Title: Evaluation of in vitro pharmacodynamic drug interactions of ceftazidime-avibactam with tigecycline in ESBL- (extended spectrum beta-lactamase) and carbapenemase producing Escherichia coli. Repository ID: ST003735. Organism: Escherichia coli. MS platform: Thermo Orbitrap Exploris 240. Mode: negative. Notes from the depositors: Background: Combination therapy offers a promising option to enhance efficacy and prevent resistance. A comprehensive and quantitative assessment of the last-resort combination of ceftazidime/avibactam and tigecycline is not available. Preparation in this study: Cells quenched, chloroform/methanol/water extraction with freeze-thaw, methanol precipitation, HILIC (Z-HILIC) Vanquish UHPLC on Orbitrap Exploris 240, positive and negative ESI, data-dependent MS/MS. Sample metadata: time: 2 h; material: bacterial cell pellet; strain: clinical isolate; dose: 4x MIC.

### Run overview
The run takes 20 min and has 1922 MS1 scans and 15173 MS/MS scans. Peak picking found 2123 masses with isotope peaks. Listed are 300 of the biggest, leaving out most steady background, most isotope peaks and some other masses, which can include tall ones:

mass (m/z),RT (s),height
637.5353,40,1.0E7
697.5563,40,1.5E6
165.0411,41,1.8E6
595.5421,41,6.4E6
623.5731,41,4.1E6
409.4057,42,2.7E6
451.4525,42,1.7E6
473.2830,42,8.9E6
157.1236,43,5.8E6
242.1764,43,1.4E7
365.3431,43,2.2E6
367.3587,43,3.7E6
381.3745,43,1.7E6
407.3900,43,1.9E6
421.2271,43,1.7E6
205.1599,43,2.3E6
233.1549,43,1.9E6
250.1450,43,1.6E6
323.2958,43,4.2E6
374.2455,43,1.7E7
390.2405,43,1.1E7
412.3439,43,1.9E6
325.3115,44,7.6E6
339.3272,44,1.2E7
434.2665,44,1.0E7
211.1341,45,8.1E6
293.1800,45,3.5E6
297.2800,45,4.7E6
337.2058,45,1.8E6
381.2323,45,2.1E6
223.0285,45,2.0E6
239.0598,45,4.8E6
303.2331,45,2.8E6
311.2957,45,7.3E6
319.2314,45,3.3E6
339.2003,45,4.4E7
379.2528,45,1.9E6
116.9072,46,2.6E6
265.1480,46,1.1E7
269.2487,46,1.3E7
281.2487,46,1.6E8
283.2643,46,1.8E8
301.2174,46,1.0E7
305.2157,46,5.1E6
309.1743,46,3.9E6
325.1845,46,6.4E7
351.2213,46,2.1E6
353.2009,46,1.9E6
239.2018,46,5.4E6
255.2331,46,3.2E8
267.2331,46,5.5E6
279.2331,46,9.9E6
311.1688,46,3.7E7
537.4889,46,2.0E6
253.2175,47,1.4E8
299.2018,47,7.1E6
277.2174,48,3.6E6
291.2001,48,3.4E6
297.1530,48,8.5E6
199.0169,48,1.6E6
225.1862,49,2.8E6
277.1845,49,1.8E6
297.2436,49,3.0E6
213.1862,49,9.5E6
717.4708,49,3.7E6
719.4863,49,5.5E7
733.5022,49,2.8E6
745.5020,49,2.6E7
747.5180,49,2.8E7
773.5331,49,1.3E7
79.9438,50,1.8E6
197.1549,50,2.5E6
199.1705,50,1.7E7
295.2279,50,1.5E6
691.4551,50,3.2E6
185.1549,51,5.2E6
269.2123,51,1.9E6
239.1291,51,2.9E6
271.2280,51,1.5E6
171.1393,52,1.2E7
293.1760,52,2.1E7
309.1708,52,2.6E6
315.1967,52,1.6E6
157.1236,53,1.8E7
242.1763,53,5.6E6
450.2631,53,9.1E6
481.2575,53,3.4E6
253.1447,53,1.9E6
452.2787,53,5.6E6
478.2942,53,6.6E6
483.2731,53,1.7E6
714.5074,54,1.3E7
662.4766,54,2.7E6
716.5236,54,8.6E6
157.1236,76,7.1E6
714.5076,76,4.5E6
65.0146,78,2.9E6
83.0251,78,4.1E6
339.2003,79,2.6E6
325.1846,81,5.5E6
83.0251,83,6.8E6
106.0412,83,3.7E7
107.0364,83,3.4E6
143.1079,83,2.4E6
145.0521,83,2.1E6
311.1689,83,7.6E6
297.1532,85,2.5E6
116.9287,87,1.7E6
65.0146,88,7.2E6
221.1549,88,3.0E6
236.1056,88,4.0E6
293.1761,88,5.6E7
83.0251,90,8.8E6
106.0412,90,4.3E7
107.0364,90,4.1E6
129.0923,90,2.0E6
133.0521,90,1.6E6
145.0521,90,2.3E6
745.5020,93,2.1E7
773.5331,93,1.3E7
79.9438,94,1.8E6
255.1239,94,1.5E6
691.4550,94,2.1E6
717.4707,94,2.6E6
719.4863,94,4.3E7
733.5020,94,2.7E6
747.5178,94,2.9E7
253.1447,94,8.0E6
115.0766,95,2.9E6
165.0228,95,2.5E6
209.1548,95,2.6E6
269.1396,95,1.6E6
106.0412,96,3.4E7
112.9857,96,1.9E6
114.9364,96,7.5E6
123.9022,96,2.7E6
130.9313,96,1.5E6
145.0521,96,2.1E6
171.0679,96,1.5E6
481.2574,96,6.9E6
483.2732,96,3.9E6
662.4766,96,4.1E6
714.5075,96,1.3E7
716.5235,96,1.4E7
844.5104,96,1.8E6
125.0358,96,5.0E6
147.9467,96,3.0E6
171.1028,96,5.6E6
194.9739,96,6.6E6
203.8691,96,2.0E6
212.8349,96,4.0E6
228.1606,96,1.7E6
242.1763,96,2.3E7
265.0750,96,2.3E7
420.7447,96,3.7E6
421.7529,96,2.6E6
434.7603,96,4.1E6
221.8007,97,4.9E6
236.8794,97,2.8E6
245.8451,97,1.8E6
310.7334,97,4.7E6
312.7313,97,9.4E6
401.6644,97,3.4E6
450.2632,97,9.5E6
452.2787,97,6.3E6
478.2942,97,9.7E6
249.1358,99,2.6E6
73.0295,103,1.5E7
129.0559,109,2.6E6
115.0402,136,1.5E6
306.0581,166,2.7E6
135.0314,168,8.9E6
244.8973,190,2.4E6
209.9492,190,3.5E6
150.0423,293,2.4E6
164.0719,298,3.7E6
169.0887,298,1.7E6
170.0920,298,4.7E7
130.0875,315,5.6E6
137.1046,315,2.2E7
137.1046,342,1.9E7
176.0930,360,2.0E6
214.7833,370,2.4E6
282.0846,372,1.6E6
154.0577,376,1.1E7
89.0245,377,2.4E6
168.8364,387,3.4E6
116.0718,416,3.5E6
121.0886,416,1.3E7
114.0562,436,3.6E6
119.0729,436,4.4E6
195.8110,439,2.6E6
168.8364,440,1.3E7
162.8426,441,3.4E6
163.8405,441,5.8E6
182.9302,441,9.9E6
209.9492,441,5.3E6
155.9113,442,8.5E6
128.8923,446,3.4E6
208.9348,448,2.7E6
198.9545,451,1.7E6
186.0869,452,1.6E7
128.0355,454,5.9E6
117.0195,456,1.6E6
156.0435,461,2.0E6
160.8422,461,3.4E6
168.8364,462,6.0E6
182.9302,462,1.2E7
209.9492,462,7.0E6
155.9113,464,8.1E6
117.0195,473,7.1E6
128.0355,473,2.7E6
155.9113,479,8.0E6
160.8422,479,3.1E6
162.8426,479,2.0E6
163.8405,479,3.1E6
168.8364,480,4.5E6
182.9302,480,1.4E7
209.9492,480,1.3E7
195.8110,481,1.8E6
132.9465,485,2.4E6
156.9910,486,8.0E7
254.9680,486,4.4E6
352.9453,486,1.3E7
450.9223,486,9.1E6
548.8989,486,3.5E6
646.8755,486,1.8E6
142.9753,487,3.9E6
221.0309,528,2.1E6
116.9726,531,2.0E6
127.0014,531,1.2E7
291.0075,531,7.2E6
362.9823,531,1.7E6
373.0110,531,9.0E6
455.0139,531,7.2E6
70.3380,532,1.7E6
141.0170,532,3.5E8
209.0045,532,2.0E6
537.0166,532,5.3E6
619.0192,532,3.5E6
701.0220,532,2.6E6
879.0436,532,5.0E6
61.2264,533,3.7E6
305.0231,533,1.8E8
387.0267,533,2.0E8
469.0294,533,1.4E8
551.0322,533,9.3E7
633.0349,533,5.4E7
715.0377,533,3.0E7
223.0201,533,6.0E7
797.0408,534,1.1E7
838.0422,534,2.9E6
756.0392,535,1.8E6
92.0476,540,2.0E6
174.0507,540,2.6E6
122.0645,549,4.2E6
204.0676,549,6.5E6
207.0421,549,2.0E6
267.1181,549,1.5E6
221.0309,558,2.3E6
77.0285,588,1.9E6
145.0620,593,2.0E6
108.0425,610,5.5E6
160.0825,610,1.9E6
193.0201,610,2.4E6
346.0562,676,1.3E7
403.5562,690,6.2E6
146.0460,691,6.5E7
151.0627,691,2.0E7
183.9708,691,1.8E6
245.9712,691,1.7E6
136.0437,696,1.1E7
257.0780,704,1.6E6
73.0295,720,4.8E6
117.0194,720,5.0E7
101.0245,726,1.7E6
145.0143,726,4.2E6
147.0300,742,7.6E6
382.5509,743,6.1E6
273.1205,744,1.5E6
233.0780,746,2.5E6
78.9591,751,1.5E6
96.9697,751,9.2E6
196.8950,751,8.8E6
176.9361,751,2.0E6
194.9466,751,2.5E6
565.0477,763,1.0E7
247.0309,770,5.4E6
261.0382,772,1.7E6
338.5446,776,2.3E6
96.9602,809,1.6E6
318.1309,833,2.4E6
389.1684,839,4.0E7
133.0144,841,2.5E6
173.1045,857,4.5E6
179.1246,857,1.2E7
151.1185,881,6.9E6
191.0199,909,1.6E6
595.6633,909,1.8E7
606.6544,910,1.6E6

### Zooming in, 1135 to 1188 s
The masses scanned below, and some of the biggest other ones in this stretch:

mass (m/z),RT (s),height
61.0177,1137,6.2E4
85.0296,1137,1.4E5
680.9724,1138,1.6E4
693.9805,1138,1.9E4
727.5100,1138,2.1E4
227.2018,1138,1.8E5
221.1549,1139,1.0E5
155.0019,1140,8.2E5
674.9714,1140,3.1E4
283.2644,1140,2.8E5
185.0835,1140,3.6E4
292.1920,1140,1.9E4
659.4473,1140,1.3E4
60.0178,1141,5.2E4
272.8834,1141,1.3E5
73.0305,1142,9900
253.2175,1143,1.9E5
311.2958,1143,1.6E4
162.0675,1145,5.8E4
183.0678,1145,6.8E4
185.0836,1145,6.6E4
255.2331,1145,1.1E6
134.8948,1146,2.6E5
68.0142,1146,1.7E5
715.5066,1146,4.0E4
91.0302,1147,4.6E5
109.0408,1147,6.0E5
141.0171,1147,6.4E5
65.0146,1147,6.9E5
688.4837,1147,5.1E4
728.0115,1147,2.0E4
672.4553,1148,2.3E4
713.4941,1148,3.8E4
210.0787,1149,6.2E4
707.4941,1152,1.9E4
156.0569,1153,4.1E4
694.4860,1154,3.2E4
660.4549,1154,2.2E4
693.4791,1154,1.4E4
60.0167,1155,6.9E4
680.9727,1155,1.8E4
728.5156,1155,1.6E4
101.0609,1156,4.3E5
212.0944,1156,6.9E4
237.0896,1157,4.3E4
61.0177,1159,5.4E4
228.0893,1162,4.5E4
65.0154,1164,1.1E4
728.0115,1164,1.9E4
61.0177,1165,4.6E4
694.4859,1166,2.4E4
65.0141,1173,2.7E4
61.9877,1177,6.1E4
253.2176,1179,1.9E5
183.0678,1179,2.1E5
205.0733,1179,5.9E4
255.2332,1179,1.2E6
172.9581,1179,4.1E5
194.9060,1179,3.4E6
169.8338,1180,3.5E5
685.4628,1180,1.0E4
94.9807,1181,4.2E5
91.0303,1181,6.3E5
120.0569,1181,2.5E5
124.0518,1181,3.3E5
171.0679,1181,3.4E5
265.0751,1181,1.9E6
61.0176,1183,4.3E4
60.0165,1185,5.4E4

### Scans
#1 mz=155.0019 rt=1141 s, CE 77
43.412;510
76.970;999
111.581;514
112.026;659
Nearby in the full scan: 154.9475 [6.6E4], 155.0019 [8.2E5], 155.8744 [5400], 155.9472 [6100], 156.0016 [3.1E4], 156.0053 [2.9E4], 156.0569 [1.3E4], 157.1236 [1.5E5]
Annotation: The ion is C3H7O5S-. This scan alone may not settle the call.

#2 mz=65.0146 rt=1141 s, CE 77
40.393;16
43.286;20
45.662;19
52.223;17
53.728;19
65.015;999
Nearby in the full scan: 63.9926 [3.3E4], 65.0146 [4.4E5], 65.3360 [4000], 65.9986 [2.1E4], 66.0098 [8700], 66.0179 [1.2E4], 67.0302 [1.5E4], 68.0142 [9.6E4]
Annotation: The ion is C3HN2-. This scan alone may not settle the call.

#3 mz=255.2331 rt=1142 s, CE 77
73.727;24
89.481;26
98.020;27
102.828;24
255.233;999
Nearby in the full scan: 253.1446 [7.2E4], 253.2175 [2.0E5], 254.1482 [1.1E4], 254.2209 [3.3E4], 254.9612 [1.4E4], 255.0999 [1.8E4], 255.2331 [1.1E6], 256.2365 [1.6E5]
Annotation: Ion formula probably C16H31O2-. This scan alone may not settle the call.

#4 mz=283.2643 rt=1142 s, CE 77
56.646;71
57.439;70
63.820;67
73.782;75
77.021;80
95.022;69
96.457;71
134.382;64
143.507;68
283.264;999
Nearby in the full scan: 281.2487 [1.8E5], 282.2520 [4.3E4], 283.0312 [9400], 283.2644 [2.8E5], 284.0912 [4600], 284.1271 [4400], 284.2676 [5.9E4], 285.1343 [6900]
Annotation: The ion is C18H35O2-. This scan alone may not settle the call.

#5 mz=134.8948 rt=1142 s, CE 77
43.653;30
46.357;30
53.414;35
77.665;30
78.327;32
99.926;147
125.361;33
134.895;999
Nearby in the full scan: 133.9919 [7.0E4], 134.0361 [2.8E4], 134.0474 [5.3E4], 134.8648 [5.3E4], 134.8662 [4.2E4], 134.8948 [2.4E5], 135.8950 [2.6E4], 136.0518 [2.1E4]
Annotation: Reads as inorganic or metal-containing ion. This scan alone may not settle the call.

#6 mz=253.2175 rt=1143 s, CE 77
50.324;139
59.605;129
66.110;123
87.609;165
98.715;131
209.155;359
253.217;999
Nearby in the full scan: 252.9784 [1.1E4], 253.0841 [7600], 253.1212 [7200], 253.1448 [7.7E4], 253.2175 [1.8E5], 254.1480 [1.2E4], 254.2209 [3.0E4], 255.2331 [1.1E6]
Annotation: The ion is C16H29O2-. This scan alone may not settle the call.

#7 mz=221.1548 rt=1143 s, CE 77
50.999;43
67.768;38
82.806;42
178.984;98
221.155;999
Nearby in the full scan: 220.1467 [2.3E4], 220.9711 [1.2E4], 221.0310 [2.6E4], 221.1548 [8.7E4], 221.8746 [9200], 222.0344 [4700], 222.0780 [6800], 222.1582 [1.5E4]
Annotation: Ion formula probably C14H21O2-. This scan alone may not settle the call.

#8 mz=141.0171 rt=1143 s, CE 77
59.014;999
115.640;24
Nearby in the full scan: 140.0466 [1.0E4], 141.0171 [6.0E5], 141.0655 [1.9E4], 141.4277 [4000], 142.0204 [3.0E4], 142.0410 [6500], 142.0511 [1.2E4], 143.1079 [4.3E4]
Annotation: The ion is C4H6NaO4-. This ion alone may not settle the call.
Peak assignments:
  m/z 59.014 C2H3O2- (loss of C2H3NaO2)

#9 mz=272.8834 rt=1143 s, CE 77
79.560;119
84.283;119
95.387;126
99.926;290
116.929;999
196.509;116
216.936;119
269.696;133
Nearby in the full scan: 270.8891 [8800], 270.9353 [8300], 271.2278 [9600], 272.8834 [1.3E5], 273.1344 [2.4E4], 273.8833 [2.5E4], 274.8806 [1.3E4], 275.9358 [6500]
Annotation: Reads as inorganic or metal-containing ion. This scan alone may not settle the call.

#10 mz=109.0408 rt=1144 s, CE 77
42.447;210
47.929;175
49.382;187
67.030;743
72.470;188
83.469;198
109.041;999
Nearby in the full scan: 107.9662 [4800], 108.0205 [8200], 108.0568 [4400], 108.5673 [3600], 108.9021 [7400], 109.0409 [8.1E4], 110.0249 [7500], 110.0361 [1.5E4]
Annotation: The ion is C5H5N2O-. This scan alone may not settle the call.

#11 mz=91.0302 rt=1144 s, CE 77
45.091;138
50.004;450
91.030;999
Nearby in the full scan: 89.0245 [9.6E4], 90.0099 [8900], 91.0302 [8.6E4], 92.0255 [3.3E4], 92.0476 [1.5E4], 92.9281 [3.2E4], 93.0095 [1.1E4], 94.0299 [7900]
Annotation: Ion C5H3N2-, likely [M-H]- of C5H4N2; structure open. This scan alone may not settle the call.
Possible structures for C5H4N2 [M-H]- (probability):
  Pyrrole-2-carbonitrile, N#Cc1ccc[nH]1 (39%)
  1H-pyrrole-3-carbonitrile, N#Cc1cc[nH]c1 (9%)
  other (52%)
Peak assignments:
  m/z 91.030 precursor
  m/z 50.004 C3N- (loss of C2H3N)

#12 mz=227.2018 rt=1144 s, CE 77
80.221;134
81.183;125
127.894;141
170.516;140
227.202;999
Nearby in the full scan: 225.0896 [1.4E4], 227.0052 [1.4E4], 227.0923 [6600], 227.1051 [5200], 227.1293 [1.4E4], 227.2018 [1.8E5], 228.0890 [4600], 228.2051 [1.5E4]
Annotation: Ion formula probably C14H27O2-. This scan alone may not settle the call.

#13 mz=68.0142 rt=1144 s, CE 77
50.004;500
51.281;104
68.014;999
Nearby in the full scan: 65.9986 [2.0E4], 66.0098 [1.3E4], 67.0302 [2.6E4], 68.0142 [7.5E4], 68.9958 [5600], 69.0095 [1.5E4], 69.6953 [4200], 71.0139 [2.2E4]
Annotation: Ion C3H2NO-, likely [M-H]- of C3H3NO; structure open. This scan alone may not settle the call.
Peak assignments:
  m/z 68.014 precursor
  m/z 50.004 C3N- (loss of H2O)

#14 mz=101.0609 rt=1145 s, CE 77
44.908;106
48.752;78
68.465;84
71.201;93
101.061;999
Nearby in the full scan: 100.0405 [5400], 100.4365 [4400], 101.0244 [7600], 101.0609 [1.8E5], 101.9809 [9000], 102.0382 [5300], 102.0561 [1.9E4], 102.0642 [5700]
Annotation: Ion formula probably C5H9O2-. This scan alone may not settle the call.

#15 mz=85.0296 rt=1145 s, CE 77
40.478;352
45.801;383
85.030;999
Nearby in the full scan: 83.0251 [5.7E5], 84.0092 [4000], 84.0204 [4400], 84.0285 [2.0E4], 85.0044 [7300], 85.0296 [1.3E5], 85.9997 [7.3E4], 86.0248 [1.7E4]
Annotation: Ion formula probably C4H5O2-. This scan alone may not settle the call.

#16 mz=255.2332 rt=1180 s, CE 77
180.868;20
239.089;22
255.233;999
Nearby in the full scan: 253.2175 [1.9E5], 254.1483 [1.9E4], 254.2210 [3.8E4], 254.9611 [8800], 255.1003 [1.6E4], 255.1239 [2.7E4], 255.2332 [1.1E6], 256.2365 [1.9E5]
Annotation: The ion is C16H31O2-. This scan alone may not settle the call.

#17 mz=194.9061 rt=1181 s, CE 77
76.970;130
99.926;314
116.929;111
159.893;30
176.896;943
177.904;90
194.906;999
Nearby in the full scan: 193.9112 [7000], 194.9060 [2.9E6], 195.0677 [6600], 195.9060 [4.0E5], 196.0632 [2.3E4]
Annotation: Reads as inorganic or metal-containing ion.

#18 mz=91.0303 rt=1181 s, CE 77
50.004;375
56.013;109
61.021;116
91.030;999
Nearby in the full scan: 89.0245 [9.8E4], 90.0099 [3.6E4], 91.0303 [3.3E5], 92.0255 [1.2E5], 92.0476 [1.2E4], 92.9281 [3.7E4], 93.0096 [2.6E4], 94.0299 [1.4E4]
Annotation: Ion C5H3N2-, likely [M-H]- of C5H4N2; structure open.
Possible structures for C5H4N2 [M-H]- (probability):
  Pyrrole-2-carbonitrile, N#Cc1ccc[nH]1 (20%)
  1H-pyrrole-3-carbonitrile, N#Cc1cc[nH]c1 (6%)
  other (74%)
Peak assignments:
  m/z 91.030 precursor
  m/z 50.004 C3N- (loss of C2H3N)

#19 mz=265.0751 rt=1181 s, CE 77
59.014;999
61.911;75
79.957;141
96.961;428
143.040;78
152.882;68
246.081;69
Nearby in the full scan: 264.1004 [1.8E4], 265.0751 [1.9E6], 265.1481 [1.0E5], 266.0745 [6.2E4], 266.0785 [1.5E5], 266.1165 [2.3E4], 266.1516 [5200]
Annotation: Ion C10H17O6S-, likely [M-H]- of C10H18O6S; structure open. This scan alone may not settle the call.
Peak assignments:
  m/z 96.961 HO4S- (loss of C10H16O2)
  m/z 59.014 C2H3O2-

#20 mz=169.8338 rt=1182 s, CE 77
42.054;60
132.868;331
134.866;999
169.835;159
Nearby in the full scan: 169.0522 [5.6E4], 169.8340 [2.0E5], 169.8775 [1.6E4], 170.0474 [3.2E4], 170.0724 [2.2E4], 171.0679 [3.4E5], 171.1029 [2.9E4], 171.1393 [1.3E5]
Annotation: Reads as inorganic or metal-containing ion.

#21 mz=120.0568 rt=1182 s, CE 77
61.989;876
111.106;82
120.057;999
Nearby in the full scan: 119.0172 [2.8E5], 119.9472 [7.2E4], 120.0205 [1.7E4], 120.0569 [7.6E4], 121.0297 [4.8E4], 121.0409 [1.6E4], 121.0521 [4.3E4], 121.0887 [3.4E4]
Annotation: The ion is C6H6N3-. This scan alone may not settle the call. The spectrum may be mixed.

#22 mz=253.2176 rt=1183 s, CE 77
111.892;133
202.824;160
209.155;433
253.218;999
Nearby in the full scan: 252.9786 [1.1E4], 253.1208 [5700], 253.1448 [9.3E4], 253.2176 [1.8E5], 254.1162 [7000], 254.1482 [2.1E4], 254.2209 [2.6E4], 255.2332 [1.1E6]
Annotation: Ion C16H29O2-, likely [M-H]- of C16H30O2; structure open.
Peak assignments:
  m/z 253.218 precursor
  m/z 209.155 C13H21O2- (loss of C3H8)

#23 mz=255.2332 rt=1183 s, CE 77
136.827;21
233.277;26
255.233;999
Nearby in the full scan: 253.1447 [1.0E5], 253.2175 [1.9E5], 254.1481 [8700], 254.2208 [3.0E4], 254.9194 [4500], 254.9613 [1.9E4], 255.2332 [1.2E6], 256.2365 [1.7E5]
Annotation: Ion formula probably C16H31O2-. This scan alone may not settle the call.

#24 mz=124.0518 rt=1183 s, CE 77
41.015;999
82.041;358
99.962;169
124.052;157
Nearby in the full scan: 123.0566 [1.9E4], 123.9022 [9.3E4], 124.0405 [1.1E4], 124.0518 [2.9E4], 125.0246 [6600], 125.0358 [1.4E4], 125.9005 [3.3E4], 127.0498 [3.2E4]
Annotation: Ion C5H6N3O-, likely [M-H]- of C5H7N3O; structure open. The spectrum may be mixed.
Possible structures for C5H7N3O [M-H]- (probability):
  N-(1H-pyrazol-3-yl)acetamide, CC(=O)Nc1cc[nH]n1 (8%)
  1-(triazol-1-yl)propan-2-one, CC(=O)Cn1ccnn1 (4%)
  other (88%)
Peak assignments:
  m/z 124.052 precursor
  m/z 82.041 C3H4N3- (loss of C2H2O)

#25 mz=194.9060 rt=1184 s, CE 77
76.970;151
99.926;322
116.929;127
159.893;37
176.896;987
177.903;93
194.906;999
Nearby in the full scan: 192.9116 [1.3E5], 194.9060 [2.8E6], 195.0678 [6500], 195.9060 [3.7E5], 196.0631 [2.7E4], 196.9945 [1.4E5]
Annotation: Reads as inorganic or metal-containing ion.

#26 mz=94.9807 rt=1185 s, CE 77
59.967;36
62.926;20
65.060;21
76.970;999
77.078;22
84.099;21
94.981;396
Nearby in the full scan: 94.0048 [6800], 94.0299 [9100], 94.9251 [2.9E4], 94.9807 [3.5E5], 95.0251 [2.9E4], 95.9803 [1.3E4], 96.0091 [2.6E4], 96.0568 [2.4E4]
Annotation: The ion is CH3O3S-. This scan alone may not settle the call.
Possible structures for CH4O3S [M-H]- (probability):
  C=S(=O)(O)O (5%)
  Methanesulfonic acid, CS(=O)(=O)O (5%)
  other (90%)
Peak assignments:
  m/z 94.981 precursor
  m/z 76.970 CHO2S- (loss of H2O)

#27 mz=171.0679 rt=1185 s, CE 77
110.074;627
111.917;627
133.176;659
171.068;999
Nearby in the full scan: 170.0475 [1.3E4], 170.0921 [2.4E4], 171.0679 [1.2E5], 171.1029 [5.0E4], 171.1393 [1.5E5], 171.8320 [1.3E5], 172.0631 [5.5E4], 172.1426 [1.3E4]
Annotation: The ion is C9H7N4-. This scan alone may not settle the call. The spectrum may be mixed.

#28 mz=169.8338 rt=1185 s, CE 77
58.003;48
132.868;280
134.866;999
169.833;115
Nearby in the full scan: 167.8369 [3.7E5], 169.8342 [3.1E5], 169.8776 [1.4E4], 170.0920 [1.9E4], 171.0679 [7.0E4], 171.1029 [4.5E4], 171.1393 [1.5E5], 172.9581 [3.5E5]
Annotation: Reads as inorganic or metal-containing ion. This scan alone may not settle the call.

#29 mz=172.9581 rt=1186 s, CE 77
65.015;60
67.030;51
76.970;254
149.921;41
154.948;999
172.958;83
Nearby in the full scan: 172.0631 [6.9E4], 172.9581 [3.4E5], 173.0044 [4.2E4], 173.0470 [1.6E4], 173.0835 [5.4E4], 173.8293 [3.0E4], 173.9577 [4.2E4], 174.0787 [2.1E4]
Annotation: Reads as inorganic or metal-containing ion. This scan alone may not settle the call.

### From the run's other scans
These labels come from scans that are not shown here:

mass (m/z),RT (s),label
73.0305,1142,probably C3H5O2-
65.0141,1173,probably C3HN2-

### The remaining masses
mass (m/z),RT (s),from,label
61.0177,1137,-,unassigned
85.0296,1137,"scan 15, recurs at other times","tentatively C4H5O2- (perhaps background, or a peak's tail)"
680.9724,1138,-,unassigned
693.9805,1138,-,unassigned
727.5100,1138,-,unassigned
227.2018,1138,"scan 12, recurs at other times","tentatively C14H27O2- (perhaps background, or a peak's tail)"
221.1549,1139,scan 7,tentatively C14H21O2-
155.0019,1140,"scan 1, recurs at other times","probably C3H7O5S- (perhaps background, or a peak's tail)"
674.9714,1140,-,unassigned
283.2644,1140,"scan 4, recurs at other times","probably C18H35O2- (perhaps background, or a peak's tail)"
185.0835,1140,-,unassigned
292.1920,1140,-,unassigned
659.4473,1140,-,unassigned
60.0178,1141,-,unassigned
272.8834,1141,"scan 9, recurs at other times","probably an inorganic or metal-containing ion (perhaps background, or a peak's tail)"
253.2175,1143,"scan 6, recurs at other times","probably C16H29O2- (perhaps background, or a peak's tail)"
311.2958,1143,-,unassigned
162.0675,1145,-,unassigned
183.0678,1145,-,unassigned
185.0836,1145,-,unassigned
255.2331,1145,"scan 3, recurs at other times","tentatively C16H31O2- (perhaps background, or a peak's tail)"
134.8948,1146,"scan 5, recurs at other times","probably an inorganic or metal-containing ion (perhaps background, or a peak's tail)"
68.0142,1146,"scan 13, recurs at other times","probably C3H3NO [M-H]- (perhaps background, or a peak's tail)"
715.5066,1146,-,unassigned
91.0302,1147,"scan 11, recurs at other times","probably C5H4N2 [M-H]- (perhaps background, or a peak's tail)"
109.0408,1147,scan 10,probably C5H5N2O-
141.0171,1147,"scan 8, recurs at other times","probably C4H6NaO4- (perhaps background, or a peak's tail)"
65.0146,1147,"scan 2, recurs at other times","probably C3HN2- (perhaps background, or a peak's tail)"
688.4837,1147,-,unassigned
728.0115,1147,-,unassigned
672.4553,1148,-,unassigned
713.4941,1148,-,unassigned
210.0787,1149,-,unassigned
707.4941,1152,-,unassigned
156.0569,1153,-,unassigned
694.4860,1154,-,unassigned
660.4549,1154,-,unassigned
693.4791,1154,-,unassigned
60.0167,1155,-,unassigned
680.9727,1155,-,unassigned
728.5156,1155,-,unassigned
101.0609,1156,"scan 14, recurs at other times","tentatively C5H9O2- (perhaps background, or a peak's tail)"
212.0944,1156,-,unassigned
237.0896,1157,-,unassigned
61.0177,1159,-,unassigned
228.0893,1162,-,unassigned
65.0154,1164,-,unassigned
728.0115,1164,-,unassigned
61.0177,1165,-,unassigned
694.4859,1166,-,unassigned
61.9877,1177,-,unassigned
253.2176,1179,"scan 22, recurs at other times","probably C16H30O2 [M-H]- (perhaps background, or a peak's tail)"
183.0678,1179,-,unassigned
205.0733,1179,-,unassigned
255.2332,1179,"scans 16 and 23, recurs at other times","probably C16H31O2- (perhaps background, or a peak's tail)"
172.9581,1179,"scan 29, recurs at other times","probably an inorganic or metal-containing ion (perhaps background, or a peak's tail)"
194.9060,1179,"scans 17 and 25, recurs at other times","probably an inorganic or metal-containing ion (perhaps background, or a peak's tail)"
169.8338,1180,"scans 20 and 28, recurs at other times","probably an inorganic or metal-containing ion (perhaps background, or a peak's tail)"
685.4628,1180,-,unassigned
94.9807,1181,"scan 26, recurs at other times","probably CH3O3S- (perhaps background, or a peak's tail)"
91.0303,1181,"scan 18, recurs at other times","probably C5H4N2 [M-H]- (perhaps background, or a peak's tail)"
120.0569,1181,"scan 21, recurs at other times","probably C6H6N3- (the spectrum may be mixed) (perhaps background, or a peak's tail)"
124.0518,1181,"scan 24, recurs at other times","probably C5H7N3O [M-H]- (the spectrum may be mixed) (perhaps background, or a peak's tail)"
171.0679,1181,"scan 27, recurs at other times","probably C9H7N4- (the spectrum may be mixed) (perhaps background, or a peak's tail)"
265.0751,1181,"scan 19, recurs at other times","probably C10H18O6S [M-H]- (perhaps background, or a peak's tail)"
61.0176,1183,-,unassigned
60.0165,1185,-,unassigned